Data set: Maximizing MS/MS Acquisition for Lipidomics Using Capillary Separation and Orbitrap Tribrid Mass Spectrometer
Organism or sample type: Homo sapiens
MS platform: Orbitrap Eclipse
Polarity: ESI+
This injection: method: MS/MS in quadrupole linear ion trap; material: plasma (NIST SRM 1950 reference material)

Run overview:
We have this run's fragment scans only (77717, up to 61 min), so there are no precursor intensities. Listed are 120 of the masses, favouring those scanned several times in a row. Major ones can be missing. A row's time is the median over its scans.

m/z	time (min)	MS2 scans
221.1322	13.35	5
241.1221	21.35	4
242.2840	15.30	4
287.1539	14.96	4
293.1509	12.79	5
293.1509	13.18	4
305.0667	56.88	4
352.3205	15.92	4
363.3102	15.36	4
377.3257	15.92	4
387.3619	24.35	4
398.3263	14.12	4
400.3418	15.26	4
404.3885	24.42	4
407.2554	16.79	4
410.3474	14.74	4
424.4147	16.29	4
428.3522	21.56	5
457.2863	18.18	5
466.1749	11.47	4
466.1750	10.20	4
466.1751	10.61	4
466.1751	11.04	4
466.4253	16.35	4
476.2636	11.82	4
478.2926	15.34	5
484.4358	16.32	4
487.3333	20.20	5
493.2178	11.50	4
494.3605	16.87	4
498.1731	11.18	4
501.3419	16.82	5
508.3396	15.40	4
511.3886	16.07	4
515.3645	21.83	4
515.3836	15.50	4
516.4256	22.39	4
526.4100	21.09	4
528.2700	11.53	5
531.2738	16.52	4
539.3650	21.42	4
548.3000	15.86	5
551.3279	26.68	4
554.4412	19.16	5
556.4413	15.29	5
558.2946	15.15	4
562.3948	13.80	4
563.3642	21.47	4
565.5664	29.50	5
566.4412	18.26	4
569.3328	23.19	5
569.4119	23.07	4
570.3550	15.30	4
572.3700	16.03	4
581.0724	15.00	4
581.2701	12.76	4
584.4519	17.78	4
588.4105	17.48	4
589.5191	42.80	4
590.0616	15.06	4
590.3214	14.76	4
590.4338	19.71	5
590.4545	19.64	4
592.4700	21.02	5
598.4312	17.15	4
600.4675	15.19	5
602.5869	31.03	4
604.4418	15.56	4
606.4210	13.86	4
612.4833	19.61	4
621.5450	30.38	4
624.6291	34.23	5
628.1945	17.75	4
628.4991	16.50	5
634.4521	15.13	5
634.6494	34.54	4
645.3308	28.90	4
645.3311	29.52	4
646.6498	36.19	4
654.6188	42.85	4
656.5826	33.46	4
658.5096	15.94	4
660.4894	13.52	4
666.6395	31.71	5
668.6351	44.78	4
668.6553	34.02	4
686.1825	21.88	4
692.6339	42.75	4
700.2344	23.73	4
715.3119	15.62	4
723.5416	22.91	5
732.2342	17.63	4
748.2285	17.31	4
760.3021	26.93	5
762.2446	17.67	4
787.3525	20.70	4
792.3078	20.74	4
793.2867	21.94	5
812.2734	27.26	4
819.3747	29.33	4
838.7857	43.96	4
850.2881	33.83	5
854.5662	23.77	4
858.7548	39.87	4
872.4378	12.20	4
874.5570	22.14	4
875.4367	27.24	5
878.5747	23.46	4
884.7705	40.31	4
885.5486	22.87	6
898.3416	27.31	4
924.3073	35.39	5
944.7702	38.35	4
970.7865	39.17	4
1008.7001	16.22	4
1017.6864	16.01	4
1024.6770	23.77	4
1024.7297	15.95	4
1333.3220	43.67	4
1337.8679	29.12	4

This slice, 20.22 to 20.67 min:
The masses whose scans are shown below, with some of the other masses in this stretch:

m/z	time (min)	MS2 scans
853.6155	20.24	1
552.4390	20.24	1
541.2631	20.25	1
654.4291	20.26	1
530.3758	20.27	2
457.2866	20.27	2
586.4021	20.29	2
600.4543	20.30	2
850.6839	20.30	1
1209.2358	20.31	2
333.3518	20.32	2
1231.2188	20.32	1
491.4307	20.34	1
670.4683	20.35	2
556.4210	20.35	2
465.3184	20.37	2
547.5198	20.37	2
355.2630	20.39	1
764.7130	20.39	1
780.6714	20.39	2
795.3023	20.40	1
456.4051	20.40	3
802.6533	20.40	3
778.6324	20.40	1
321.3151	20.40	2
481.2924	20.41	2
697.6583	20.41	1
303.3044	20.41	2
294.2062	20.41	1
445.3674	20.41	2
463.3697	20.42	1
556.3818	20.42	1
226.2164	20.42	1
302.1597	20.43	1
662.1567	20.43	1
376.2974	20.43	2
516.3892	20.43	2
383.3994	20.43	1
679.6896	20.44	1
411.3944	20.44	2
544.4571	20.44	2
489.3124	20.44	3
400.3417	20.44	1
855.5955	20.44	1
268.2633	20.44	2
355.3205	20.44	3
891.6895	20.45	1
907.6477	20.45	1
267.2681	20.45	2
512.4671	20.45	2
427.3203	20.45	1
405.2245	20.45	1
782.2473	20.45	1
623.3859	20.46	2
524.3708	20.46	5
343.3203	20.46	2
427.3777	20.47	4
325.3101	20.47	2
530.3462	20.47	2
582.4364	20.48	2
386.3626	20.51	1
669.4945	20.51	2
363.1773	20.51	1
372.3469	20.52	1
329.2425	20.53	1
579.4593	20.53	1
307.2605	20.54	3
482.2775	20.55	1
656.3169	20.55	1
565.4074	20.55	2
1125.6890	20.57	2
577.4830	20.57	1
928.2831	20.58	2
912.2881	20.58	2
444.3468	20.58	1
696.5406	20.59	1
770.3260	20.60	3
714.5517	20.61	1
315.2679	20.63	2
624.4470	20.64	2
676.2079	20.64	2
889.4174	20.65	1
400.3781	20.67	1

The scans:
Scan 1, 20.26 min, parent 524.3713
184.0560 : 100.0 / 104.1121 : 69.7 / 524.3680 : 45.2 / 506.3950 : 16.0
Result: Tentative composition C26H55NO7P+. This scan alone may not settle the call.

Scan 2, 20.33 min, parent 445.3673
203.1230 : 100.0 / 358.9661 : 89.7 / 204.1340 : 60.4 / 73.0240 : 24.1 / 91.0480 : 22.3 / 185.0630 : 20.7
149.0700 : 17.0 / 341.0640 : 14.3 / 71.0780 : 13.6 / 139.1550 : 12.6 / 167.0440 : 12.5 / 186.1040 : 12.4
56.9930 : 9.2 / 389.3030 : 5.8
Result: Tentative composition C29H49O3+. This scan alone may not settle the call. Some main peaks are unassigned, so the spectrum may be mixed.

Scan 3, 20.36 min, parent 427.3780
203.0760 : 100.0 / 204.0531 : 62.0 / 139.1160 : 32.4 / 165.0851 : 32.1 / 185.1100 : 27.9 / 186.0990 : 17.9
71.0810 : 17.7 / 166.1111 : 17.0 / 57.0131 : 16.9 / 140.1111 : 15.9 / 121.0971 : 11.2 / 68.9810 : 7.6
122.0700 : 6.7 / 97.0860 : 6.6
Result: The ion is C26H51O4+. This scan alone may not settle the call. Some main peaks are unassigned, so the spectrum may be mixed.

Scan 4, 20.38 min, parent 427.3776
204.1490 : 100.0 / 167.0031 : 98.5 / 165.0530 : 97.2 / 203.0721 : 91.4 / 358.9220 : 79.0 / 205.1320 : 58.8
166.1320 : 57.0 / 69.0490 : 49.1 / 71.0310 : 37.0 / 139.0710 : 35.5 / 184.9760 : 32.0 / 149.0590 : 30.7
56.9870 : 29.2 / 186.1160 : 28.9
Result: The ion is C26H51O4+. This scan alone may not settle the call. Some main peaks are unassigned, so the spectrum may be mixed.

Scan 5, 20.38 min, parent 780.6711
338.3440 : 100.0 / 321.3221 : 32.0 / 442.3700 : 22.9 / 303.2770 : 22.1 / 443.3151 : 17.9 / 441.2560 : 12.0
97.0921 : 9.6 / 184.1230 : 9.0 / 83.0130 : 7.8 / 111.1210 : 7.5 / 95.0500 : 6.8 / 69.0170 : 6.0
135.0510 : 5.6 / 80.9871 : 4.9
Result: Tentative composition C47H90NO7+.

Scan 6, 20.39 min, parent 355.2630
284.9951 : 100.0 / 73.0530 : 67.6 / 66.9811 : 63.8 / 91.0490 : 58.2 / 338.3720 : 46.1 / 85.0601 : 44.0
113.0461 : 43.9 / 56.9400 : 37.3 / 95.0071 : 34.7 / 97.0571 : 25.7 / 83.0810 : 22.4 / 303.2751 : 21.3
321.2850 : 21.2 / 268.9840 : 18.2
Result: Not annotated.

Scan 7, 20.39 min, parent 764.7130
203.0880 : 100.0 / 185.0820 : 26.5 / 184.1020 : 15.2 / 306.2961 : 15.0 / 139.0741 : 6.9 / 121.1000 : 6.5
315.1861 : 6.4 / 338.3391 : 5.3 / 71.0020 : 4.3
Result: Fragment formulas: 139.0741 C8H11O2+, 121.1000 C9H13+. Tentative composition C48H94NO5+. Some main peaks are unassigned, so the spectrum may be mixed.

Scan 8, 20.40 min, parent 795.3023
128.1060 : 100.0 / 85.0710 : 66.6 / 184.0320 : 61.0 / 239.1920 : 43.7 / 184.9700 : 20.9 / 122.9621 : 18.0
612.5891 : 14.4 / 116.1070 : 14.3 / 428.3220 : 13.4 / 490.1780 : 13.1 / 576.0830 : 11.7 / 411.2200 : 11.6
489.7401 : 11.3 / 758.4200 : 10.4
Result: No annotation.

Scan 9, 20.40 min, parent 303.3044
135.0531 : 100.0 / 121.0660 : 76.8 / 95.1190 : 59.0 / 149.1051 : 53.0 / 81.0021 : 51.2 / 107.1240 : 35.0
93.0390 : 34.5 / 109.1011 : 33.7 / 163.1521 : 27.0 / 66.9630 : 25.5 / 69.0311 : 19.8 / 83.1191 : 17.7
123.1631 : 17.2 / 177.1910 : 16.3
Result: The ion is C22H39+. This scan alone may not settle the call. Some main peaks are unassigned, so the spectrum may be mixed.

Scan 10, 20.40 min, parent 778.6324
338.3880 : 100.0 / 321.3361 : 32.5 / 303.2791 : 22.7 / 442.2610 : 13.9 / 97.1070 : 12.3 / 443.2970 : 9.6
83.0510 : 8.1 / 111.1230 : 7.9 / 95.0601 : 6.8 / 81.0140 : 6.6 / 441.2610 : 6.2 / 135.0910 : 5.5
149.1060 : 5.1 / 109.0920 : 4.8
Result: Tentative composition C43H89NO8P+.

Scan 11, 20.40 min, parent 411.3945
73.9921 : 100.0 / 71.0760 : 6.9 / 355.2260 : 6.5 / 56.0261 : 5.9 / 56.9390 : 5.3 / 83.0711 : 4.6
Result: Tentative composition C25H51N2O2+. This scan alone may not settle the call. Some main peaks are unassigned, so the spectrum may be mixed.

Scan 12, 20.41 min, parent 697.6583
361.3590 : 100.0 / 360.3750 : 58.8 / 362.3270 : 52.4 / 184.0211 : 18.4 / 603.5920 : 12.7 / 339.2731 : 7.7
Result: The ion is C44H86N2NaO2+. Another ion of the same compound would help confirm this.

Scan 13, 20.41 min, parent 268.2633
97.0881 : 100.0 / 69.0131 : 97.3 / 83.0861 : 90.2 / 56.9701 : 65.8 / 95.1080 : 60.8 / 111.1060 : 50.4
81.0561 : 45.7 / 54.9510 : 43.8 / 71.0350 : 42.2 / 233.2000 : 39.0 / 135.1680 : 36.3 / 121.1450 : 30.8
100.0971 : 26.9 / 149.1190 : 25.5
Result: Tentative composition C17H34NO+. Some main peaks are unassigned, so the spectrum may be mixed.

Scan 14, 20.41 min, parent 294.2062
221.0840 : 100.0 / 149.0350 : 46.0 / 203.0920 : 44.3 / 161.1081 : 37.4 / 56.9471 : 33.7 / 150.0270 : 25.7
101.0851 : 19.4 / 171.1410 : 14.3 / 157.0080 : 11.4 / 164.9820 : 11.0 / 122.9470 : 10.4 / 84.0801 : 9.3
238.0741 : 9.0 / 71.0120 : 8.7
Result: Assigned ions: 84.0801 C5H10N+, 71.0120 C3H3O2+. Tentative composition C17H28NO3+. Some main peaks are unassigned, so the spectrum may be mixed.

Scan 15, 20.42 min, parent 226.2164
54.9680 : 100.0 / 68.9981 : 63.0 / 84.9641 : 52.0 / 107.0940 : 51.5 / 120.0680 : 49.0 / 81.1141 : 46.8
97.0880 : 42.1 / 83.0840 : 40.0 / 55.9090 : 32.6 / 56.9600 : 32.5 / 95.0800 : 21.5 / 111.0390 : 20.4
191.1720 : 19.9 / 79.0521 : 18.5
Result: Tentative composition C14H28NO+. Some main peaks are unassigned, so the spectrum may be mixed.

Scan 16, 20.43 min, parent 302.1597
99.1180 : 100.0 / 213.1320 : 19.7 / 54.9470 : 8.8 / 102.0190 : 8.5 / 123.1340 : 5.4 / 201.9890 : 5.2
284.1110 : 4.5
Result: Tentative composition C14H24NO6+. This scan alone may not settle the call.

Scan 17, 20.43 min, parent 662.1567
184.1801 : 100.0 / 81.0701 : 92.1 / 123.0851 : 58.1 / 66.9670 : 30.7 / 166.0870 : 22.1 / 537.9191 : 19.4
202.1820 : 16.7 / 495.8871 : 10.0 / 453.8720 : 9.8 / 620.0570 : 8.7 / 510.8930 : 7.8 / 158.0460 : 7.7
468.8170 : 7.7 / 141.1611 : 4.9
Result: Not annotated.

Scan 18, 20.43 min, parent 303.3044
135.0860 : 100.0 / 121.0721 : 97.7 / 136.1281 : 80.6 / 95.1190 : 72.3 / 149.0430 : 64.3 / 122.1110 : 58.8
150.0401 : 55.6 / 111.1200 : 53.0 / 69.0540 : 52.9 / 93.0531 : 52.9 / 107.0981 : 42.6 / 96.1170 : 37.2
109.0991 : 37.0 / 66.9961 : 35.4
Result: The ion is C22H39+. This scan alone may not settle the call. Some main peaks are unassigned, so the spectrum may be mixed.

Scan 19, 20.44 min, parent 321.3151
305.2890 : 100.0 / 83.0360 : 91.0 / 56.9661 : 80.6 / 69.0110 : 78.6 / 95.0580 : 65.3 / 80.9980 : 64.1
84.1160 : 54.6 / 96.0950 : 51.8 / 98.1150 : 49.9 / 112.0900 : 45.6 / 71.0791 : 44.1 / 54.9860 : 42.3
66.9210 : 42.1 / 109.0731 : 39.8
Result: The ion is C22H41O+. This scan alone may not settle the call. Some main peaks are unassigned, so the spectrum may be mixed.

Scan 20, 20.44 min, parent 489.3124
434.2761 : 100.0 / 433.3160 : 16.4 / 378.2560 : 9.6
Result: The ion is C29H46O4P+. This scan alone may not settle the call.

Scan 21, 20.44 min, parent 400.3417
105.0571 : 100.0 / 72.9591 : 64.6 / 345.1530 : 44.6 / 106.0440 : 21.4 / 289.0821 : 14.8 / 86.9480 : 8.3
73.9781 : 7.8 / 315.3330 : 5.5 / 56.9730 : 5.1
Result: Tentative composition C23H46NO4+. Some main peaks are unassigned, so the spectrum may be mixed.

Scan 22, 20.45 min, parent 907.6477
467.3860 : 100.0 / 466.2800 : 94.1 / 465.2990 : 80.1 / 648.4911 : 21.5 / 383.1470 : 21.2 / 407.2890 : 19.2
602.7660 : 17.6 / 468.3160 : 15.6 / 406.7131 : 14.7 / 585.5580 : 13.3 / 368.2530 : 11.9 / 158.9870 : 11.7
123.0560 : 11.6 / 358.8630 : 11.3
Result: Tentative composition C50H92NaO12+. Another ion of the same compound would help confirm this.

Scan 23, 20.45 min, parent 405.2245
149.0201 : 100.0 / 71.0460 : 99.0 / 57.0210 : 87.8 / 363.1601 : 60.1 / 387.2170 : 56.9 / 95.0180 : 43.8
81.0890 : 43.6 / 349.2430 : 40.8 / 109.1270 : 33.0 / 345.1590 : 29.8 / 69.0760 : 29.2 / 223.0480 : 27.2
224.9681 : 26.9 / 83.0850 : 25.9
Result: Assigned ions: 149.0201 C6H6NaO3+, 83.0850 C6H11+. Tentative composition C21H34NaO6+.

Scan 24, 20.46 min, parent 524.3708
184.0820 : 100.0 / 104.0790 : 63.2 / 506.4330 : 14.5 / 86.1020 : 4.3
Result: Tentative composition C26H55NO7P+. This scan alone may not settle the call.

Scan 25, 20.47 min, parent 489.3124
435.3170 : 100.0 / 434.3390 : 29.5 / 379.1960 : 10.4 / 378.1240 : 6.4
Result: The ion is C29H46O4P+. This scan alone may not settle the call. Some main peaks are unassigned, so the spectrum may be mixed.

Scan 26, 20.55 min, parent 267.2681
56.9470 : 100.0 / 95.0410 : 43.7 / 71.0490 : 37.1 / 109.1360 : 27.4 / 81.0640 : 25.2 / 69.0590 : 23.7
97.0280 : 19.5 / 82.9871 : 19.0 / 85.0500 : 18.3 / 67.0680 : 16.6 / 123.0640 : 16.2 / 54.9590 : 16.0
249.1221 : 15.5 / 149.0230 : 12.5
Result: Tentative composition C18H35O+. Some main peaks are unassigned, so the spectrum may be mixed.

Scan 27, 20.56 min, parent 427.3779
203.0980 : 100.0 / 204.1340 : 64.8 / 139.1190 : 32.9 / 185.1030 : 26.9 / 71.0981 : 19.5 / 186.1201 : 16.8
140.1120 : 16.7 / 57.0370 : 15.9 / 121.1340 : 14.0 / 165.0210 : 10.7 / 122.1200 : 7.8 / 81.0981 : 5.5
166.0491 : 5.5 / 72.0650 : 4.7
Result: The ion is C26H51O4+. This scan alone may not settle the call. Some main peaks are unassigned, so the spectrum may be mixed.

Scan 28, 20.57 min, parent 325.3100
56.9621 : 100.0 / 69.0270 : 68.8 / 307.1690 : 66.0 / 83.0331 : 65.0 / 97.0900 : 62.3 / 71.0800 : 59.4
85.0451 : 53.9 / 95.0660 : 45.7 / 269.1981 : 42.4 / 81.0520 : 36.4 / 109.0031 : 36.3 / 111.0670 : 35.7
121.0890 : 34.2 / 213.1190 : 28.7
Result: Tentative composition C21H41O2+. Another ion of the same compound would help confirm this.

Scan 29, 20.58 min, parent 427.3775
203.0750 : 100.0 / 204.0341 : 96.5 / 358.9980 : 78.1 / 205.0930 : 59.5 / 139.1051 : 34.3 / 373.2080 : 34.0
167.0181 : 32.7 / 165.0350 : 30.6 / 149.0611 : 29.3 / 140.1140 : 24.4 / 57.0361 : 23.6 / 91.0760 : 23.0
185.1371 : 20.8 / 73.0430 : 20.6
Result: The ion is C26H51O4+. This scan alone may not settle the call. Some main peaks are unassigned, so the spectrum may be mixed.

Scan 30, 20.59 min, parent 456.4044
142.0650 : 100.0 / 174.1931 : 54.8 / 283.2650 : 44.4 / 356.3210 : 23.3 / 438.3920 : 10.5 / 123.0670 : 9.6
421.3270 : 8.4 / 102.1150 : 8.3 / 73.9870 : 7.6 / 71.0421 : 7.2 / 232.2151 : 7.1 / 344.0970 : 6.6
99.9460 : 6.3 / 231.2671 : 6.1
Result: Neutral losses: H2O to 438.3920.

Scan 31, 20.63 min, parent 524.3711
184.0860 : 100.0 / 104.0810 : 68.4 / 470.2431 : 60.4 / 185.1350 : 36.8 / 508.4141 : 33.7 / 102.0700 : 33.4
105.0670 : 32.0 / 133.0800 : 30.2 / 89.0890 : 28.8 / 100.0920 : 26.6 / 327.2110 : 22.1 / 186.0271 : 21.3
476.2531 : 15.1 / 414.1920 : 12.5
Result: Tentative composition C26H55NO7P+. This scan alone may not settle the call. Some main peaks are unassigned, so the spectrum may be mixed.

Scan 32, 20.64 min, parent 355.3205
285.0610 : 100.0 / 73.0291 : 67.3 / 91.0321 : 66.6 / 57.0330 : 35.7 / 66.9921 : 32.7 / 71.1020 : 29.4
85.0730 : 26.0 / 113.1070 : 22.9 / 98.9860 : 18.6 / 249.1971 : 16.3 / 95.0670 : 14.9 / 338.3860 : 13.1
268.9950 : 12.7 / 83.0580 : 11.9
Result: Assigned ions: 73.0291 C3H5O2+, 57.0330 C3H5O+. Tentative composition C22H43O3+. Some main peaks are unassigned, so the spectrum may be mixed.

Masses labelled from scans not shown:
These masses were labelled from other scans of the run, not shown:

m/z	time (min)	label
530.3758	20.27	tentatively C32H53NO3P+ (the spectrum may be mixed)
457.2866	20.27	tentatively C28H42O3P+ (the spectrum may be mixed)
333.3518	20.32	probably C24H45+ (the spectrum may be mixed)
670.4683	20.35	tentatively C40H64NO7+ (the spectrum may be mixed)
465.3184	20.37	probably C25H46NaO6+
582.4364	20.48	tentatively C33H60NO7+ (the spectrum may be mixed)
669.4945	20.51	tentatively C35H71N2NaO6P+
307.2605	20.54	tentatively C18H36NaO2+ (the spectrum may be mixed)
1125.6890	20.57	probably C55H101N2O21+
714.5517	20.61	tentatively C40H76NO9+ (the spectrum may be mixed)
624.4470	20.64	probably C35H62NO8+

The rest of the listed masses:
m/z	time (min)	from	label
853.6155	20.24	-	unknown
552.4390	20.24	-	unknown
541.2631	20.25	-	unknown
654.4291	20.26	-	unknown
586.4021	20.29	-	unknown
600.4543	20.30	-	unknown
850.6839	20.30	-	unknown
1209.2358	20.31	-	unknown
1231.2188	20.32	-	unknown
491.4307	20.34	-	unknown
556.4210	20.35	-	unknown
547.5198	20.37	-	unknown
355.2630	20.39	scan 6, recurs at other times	unknown (perhaps background, or a peak's tail)
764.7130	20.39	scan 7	tentatively C48H94NO5+ (the spectrum may be mixed)
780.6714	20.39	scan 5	tentatively C47H90NO7+
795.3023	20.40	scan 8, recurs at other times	unknown (perhaps background, or a peak's tail)
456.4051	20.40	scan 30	unknown
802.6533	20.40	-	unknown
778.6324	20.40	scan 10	tentatively C43H89NO8P+
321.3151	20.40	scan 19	probably C22H41O+ (the spectrum may be mixed)
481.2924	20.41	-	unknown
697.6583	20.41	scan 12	probably C44H86N2NaO2+
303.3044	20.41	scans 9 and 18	probably C22H39+ (the spectrum may be mixed)
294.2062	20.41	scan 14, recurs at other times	tentatively C17H28NO3+ (the spectrum may be mixed) (perhaps background, or a peak's tail)
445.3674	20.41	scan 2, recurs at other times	tentatively C29H49O3+ (the spectrum may be mixed) (perhaps background, or a peak's tail)
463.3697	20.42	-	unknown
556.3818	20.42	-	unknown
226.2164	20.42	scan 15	tentatively C14H28NO+ (the spectrum may be mixed)
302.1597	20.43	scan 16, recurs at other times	tentatively C14H24NO6+ (perhaps background, or a peak's tail)
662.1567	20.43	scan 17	unknown
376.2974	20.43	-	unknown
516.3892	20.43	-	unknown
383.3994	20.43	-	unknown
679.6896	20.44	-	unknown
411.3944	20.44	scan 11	tentatively C25H51N2O2+ (the spectrum may be mixed)
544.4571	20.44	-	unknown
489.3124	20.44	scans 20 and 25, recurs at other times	probably C29H46O4P+ (perhaps background, or a peak's tail)
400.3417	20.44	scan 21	tentatively C23H46NO4+ (the spectrum may be mixed)
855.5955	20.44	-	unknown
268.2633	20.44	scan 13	tentatively C17H34NO+ (the spectrum may be mixed)
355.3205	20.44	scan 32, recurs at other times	tentatively C22H43O3+ (the spectrum may be mixed) (perhaps background, or a peak's tail)
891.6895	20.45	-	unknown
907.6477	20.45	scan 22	tentatively C50H92NaO12+
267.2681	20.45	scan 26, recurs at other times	tentatively C18H35O+ (the spectrum may be mixed) (perhaps background, or a peak's tail)
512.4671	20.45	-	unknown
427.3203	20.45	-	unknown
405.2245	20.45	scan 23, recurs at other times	tentatively C21H34NaO6+ (perhaps background, or a peak's tail)
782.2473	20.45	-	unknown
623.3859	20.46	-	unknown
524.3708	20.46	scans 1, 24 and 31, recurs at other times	tentatively C26H55NO7P+ (perhaps background, or a peak's tail)
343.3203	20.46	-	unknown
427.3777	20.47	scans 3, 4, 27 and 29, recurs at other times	probably C26H51O4+ (the spectrum may be mixed) (perhaps background, or a peak's tail)
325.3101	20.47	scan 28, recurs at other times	tentatively C21H41O2+ (perhaps background, or a peak's tail)
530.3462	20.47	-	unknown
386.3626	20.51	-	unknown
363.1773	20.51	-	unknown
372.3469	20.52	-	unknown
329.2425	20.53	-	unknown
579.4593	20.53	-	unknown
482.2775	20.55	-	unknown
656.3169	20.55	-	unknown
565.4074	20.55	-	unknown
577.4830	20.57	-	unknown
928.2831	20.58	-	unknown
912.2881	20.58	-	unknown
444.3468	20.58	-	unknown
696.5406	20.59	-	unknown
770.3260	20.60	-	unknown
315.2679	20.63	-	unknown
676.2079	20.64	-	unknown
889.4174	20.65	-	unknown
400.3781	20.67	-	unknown